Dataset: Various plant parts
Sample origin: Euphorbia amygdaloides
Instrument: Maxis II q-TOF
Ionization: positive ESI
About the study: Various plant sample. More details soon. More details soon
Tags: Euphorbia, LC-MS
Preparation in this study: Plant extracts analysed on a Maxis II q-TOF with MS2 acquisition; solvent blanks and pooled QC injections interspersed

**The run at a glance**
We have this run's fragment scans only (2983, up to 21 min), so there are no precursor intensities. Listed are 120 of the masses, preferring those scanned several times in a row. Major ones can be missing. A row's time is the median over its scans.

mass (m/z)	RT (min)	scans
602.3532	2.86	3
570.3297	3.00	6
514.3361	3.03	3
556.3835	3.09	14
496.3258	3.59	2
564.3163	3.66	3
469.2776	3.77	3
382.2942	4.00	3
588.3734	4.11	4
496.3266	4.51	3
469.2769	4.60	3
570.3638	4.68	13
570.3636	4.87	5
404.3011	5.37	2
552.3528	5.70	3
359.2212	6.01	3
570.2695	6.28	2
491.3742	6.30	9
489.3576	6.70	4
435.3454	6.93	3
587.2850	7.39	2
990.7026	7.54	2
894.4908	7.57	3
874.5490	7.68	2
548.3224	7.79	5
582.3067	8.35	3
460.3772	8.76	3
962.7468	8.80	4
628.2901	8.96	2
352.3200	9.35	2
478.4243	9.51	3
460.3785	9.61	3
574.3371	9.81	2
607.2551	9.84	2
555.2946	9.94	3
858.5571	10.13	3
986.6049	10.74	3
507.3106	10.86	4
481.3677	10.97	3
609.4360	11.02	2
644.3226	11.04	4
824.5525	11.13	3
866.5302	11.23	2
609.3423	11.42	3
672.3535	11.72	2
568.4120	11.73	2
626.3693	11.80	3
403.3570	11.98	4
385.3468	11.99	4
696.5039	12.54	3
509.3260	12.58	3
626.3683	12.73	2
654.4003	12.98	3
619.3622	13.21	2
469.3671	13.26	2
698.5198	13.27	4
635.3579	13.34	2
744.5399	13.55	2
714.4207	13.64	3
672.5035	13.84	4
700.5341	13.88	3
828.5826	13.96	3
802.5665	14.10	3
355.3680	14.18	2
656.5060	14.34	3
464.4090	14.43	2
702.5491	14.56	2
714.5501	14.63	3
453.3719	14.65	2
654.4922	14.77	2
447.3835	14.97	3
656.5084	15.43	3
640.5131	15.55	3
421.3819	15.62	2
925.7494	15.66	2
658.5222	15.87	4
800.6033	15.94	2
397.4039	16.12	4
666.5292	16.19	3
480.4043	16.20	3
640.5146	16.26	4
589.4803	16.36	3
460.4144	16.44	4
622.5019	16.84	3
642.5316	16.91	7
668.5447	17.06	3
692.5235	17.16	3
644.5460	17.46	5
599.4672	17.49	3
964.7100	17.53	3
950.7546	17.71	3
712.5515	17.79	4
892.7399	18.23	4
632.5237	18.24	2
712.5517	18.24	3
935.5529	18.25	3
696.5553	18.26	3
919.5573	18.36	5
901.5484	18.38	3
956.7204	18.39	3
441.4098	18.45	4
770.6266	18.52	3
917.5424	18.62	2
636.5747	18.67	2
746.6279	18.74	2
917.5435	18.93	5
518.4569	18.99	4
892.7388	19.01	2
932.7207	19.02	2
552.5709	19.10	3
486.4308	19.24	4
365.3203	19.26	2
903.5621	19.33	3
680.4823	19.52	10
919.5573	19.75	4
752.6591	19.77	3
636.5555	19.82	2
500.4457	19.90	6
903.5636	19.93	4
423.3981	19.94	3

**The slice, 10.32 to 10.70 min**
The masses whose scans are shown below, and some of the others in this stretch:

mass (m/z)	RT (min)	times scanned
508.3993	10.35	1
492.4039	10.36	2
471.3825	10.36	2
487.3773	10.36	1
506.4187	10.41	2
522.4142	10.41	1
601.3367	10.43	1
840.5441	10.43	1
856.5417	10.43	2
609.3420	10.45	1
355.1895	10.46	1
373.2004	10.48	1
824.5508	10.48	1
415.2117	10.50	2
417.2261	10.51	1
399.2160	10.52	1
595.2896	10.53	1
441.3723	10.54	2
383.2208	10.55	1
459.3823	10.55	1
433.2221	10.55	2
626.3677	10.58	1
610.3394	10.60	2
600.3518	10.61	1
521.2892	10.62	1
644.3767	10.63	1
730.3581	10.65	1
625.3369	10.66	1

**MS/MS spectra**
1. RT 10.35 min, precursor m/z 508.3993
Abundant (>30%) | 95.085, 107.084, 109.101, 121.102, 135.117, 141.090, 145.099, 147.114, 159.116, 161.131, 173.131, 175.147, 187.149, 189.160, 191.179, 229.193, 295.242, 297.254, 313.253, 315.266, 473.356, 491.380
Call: Ion formula probably C30H54NO5+.

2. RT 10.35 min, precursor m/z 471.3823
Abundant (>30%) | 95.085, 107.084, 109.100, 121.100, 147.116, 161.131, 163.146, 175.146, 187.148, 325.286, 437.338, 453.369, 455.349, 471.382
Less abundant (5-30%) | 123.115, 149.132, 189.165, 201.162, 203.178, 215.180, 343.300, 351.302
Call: The ion is C31H51O3+. Class: Steroids and steroid derivatives.
Peak assignments:
95.085: C7H11+
107.084: C8H11+
109.100: C8H13+
123.115: C9H15+
147.116: C11H15+
149.132: C11H17+
201.162: C15H21+
203.178: C15H23+
325.286: C24H37+
351.302: C26H39+
437.338: C30H45O2+
453.369: C31H49O2+ loss of H2O
455.349: C30H47O3+ loss of CH4
471.382: C31H51O3+ (precursor)

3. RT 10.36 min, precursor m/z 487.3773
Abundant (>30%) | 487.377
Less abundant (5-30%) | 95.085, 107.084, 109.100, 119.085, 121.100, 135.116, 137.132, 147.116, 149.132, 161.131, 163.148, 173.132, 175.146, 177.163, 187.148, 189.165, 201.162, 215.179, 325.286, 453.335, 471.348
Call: The ion is C31H51O4+.
Peak assignments:
95.085: C7H11+
107.084: C8H11+
109.100: C8H13+
119.085: C9H11+
135.116: C10H15+
137.132: C10H17+
147.116: C11H15+
149.132: C11H17+
173.132: C13H17+
175.146: C13H19+
177.163: C13H21+
187.148: C14H19+
201.162: C15H21+
215.179: C16H23+
325.286: C24H37+
453.335: C30H45O3+
487.377: C31H51O4+ (precursor)

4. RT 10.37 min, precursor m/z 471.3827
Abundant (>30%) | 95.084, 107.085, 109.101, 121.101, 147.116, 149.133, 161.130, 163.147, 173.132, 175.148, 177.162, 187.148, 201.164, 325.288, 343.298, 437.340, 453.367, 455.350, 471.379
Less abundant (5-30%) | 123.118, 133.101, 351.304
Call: Level 3: related to the [M+H]+ ion of Soyaspongenol C, CC1(C)C=CC2(C)CCC3(C)C(=CCC4C5(C)CCC(O)C(C)(CO)C5CCC43C)C2C1, with +CH2O (+30.0106 Da). Likely C31H50O3, observed as [M+H]+. Treat the relationship as a lead only.
Peak assignments:
95.084: C7H11+
107.085: C8H11+
109.101: C8H13+
147.116: C11H15+
163.147: C12H19+
173.132: C13H17+
175.148: C13H19+
177.162: C13H21+
187.148: C14H19+
201.164: C15H21+
471.379: C31H51O3+ (precursor)

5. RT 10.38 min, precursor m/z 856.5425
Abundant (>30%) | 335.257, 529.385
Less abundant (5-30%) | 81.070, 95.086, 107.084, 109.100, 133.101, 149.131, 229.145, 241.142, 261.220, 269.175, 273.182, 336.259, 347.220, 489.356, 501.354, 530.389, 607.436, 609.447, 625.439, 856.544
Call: Small ions: 149.131 C11H17+, 109.100 C8H13+, 107.084 C8H11+, 81.070 C6H9+.

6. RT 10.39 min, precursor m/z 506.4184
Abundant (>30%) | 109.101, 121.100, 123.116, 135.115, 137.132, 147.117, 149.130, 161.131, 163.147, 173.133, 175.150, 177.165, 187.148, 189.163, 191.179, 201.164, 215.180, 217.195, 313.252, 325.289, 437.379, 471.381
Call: Ion formula probably C31H56NO4+.

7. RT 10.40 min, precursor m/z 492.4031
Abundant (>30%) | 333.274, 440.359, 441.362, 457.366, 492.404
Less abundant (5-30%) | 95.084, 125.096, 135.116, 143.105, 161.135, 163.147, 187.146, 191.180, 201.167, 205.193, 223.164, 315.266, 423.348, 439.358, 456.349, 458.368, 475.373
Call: The ion is C30H54NO4+. A better scan would help confirm this.

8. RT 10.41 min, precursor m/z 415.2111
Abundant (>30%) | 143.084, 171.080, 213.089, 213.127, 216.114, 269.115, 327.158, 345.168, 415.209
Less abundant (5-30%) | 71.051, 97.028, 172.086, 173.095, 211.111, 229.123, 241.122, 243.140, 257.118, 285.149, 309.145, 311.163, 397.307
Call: Ion formula probably C24H31O6+.
Peak assignments:
97.028: C5H5O2+
143.084: C11H11+
171.080: C12H11O+
173.095: C12H13O+
211.111: C15H15O+
213.127: C15H17O+
216.114: C14H16O2+•
241.122: C16H17O2+
269.115: C17H17O3+
311.163: C20H23O3+
327.158: C20H23O4+ loss of C4H8O2
345.168: C20H25O5+ loss of C4H6O
415.209: C24H31O6+ (precursor)

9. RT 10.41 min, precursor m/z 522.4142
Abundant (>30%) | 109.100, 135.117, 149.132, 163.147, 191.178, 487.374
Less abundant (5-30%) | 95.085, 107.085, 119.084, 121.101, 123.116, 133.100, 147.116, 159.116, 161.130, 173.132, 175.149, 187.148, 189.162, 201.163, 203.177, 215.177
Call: C31H56NO5+; most likely C31H52O5 as [M+NH4]+. No structure assigned.
Peak assignments:
95.085: C7H11+
107.085: C8H11+
109.100: C8H13+
119.084: C9H11+
123.116: C9H15+
135.117: C10H15+
147.116: C11H15+
149.132: C11H17+
159.116: C12H15+
163.147: C12H19+
173.132: C13H17+
189.162: C14H21+
191.178: C14H23+
201.163: C15H21+
203.177: C15H23+
487.374: C31H51O4+ loss of H2O + NH3

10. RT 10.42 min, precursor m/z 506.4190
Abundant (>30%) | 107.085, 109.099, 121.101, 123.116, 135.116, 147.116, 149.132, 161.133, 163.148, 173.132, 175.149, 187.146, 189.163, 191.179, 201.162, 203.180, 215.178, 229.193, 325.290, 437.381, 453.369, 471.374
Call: Ion formula probably C31H56NO4+.
Peak assignments:
107.085: C8H11+
123.116: C9H15+
135.116: C10H15+
147.116: C11H15+
149.132: C11H17+
163.148: C12H19+
173.132: C13H17+
189.163: C14H21+
191.179: C14H23+
201.162: C15H21+
215.178: C16H23+
229.193: C17H25+
453.369: C31H49O2+ loss of 2 H2O + NH3

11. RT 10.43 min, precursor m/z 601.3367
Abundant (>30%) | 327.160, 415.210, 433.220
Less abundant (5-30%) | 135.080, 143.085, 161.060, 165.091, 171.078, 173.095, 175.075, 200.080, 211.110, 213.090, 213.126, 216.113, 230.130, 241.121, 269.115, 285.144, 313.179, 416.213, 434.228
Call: Ion formula probably C34H49O9+.
Peak assignments:
135.080: C9H11O+
143.085: C11H11+
173.095: C12H13O+
175.075: C11H11O2+
211.110: C15H15O+
213.090: C14H13O2+
213.126: C15H17O+
216.113: C14H16O2+•
241.121: C16H17O2+
269.115: C17H17O3+
313.179: C20H25O3+
415.210: C24H31O6+
433.220: C24H33O7+
434.228: C24H34O7+•

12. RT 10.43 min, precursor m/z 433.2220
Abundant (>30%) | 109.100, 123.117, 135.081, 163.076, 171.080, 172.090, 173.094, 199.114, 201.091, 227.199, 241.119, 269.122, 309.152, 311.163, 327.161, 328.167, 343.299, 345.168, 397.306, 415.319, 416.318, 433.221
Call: Ion formula probably C24H33O7+.

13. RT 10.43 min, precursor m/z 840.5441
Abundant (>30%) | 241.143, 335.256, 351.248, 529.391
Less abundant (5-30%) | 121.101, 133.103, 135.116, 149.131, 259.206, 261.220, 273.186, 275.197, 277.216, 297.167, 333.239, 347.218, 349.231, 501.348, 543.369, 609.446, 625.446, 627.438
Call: Small ions: 149.131 C11H17+, 135.116 C10H15+.

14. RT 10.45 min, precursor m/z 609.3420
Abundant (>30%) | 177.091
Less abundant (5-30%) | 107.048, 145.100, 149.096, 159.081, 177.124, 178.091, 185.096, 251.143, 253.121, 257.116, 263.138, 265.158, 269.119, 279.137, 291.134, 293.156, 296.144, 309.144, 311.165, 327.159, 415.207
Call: Small ions: 149.096 C10H13O+, 145.100 C11H13+.

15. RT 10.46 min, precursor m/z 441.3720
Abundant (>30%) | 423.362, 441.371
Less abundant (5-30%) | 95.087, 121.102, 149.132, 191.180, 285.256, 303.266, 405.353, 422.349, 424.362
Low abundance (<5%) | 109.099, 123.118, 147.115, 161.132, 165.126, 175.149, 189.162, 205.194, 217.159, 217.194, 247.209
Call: C30H49O2+; most likely C30H48O2 as [M+H]+. No structure assigned. Class: Prenol lipids. A better scan would help confirm this.
Peak assignments:
149.132: C11H17+
165.126: C11H17O+
189.162: C14H21+
205.194: C15H25+
217.194: C16H25+
285.256: C21H33+
303.266: C21H35O+
423.362: C30H47O+ loss of H2O
441.371: C30H49O2+ (precursor)

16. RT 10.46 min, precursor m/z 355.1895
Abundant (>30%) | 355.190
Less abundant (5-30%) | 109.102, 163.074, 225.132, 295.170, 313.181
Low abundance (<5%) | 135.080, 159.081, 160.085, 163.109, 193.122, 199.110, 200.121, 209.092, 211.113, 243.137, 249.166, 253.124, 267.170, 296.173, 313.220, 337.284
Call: Ion formula probably C22H27O4+.

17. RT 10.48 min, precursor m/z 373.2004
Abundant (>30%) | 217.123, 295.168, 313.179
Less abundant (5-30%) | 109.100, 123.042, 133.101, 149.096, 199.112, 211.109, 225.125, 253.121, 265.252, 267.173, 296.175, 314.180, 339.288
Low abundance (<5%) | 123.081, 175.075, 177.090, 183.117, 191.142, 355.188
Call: C22H29O5+; most likely C22H28O5 as [M+H]+. No structure assigned.
Peak assignments:
149.096: C10H13O+
175.075: C11H11O2+
177.090: C11H13O2+
191.142: C13H19O+
253.121: C17H17O2+
267.173: C19H23O+
295.168: C20H23O2+ loss of C2H6O3
313.179: C20H25O3+ loss of C2H4O2
355.188: C22H27O4+ loss of H2O

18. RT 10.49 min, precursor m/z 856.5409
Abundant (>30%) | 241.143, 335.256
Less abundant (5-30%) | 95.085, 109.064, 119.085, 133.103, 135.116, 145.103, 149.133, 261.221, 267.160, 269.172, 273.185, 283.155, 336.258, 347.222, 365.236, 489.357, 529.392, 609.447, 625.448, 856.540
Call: Small ions: 135.116 C10H15+, 119.085 C9H11+, 109.064 C7H9O+, 95.085 C7H11+.

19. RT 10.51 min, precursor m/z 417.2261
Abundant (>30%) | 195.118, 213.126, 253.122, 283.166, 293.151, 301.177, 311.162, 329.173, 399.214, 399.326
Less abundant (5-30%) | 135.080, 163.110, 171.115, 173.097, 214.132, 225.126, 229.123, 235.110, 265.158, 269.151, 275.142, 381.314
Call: The ion is C24H33O6+.
Peak assignments:
135.080: C9H11O+
163.110: C11H15O+
171.115: C13H15+
213.126: C15H17O+
225.126: C16H17O+
265.158: C19H21O+
269.151: C18H21O2+
301.177: C19H25O3+
311.162: C20H23O3+
329.173: C20H25O4+ loss of C4H8O2
399.214: C24H31O5+ loss of H2O

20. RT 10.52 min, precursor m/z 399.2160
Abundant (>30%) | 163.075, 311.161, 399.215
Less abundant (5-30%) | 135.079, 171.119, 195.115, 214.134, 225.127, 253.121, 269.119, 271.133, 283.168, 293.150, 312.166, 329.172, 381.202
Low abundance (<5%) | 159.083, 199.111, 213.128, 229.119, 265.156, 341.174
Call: The ion is C24H31O5+.
Peak assignments:
135.079: C9H11O+
163.075: C10H11O2+
195.115: C15H15+
199.111: C14H15O+
214.134: C15H18O+•
225.127: C16H17O+
253.121: C17H17O2+
283.168: C19H23O2+
329.172: C20H25O4+ loss of C4H6O
341.174: C21H25O4+ loss of C3H6O
399.215: C24H31O5+ (precursor)

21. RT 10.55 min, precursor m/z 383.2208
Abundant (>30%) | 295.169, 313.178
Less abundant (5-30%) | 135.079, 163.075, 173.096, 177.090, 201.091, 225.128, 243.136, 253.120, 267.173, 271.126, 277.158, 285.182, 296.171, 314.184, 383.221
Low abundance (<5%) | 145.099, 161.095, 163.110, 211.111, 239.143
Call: The ion is C24H31O4+.
Peak assignments:
135.079: C9H11O+
161.095: C11H13O+
163.075: C10H11O2+
163.110: C11H15O+
173.096: C12H13O+
177.090: C11H13O2+
201.091: C13H13O2+
211.111: C15H15O+
239.143: C17H19O+
243.136: C16H19O2+
253.120: C17H17O2+
267.173: C19H23O+
277.158: C20H21O+
295.169: C20H23O2+ loss of C4H8O2
313.178: C20H25O3+ loss of C4H6O
383.221: C24H31O4+ (precursor)

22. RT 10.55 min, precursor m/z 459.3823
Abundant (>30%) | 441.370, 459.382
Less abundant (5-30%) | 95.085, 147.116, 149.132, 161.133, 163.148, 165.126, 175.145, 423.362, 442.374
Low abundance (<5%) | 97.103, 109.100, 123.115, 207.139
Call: C30H51O3+; most likely C30H50O3 as [M+H]+. No structure assigned.
Peak assignments:
95.085: C7H11+
109.100: C8H13+
147.116: C11H15+
149.132: C11H17+
163.148: C12H19+
165.126: C11H17O+
423.362: C30H47O+ loss of 2 H2O
441.370: C30H49O2+ loss of H2O
459.382: C30H51O3+ (precursor)

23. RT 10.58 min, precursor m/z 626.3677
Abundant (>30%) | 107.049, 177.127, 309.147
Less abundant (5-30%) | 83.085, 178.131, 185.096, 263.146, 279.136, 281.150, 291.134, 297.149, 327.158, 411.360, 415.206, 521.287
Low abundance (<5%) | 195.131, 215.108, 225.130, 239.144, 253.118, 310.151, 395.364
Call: Ion formula probably C36H52NO8+.
Peak assignments:
83.085: C6H11+
107.049: C7H7O+
177.127: C12H17O+
185.096: C13H13O+
279.136: C19H19O2+
309.147: C20H21O3+
327.158: C20H23O4+
395.364: C29H47+
411.360: C29H47O+
521.287: C32H41O6+

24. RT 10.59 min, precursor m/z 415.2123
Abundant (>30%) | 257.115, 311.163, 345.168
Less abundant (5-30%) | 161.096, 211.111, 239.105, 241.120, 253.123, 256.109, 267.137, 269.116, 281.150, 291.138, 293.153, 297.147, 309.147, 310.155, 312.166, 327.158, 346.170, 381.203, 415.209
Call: Tentative formulas, best first: C22H28FN4O3+, score 0.83. Top candidate: [M+H]+ of C22H27FN4O3. Under C22H28FN4O3+: fragment formulas: 345.168 C21H21N4O+, 327.158 C21H19N4+, 311.163 C20H23O3+, 310.155 C15H21FN3O3+, 309.147 C20H21O3+, 297.147 C19H21O3+, 291.138 C17H20FO3+, 269.116 C17H17O3+, 257.115 C16H17O3+, 253.123 C14H18FO3+, 239.105 C16H15O2+.

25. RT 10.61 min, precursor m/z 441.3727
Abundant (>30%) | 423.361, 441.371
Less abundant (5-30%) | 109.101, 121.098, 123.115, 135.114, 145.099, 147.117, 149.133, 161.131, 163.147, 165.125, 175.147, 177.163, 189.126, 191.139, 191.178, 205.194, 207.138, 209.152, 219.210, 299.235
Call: The ion is C30H49O2+.
Peak assignments:
109.101: C8H13+
147.117: C11H15+
163.147: C12H19+
175.147: C13H19+
177.163: C13H21+
189.126: C13H17O+
191.178: C14H23+
205.194: C15H25+
209.152: C13H21O2+
219.210: C16H27+
299.235: C21H31O+
423.361: C30H47O+ loss of H2O
441.371: C30H49O2+ (precursor)

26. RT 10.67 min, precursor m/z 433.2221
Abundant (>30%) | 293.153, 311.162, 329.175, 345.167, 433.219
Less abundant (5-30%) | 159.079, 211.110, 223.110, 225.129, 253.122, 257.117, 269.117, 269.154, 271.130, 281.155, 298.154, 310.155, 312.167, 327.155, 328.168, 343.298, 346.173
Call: Ion formula probably C24H33O7+.
Peak assignments:
159.079: C11H11O+
211.110: C15H15O+
223.110: C16H15O+
253.122: C17H17O2+
257.117: C16H17O3+
269.117: C17H17O3+
271.130: C17H19O3+
298.154: C19H22O3+•
310.155: C20H22O3+•
311.162: C20H23O3+
345.167: C20H25O5+ loss of C4H8O2
433.219: C24H33O7+ (precursor)

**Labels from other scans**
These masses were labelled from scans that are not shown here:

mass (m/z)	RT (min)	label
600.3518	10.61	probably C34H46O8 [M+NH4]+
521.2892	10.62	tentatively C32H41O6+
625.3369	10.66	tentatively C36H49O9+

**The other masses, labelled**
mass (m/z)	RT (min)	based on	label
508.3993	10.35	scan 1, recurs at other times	tentatively C30H54NO5+ (perhaps background, or a peak's tail)
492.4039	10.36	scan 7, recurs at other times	probably C30H54NO4+ (perhaps background, or a peak's tail)
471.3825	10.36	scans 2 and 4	probably C31H50O3 [M+H]+
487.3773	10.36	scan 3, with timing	probably [M+H-H2O]+ of the molecule that gives 522.4142 (C31H52O5)
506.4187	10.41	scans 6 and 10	tentatively C31H56NO4+
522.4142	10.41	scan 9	probably C31H52O5 [M+NH4]+
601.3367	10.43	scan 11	tentatively C34H49O9+
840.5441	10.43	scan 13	unlabelled
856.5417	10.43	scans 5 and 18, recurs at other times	unlabelled (perhaps background, or a peak's tail)
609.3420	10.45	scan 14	unlabelled
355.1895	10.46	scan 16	tentatively C22H27O4+
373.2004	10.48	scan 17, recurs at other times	probably C22H28O5 [M+H]+ (perhaps background, or a peak's tail)
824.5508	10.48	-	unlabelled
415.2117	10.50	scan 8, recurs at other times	tentatively C24H31O6+ (perhaps background, or a peak's tail)
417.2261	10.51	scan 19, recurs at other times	C24H33O6+ (perhaps background, or a peak's tail)
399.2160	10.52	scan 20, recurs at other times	C24H31O5+ (perhaps background, or a peak's tail)
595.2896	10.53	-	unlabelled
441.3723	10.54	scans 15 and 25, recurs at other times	probably C30H48O2 [M+H]+ (perhaps background, or a peak's tail)
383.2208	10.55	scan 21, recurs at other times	C24H31O4+ (perhaps background, or a peak's tail)
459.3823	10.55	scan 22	probably C30H50O3 [M+H]+
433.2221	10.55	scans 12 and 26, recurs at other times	tentatively C24H33O7+ (perhaps background, or a peak's tail)
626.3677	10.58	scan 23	tentatively C36H52NO8+
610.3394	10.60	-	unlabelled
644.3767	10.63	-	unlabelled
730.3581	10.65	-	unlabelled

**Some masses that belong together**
- At 10.41 min, 2 masses probably come from one molecule, C31H52O5: 522.4142 [M+NH4]+ and 487.3773 [M+H-H2O]+.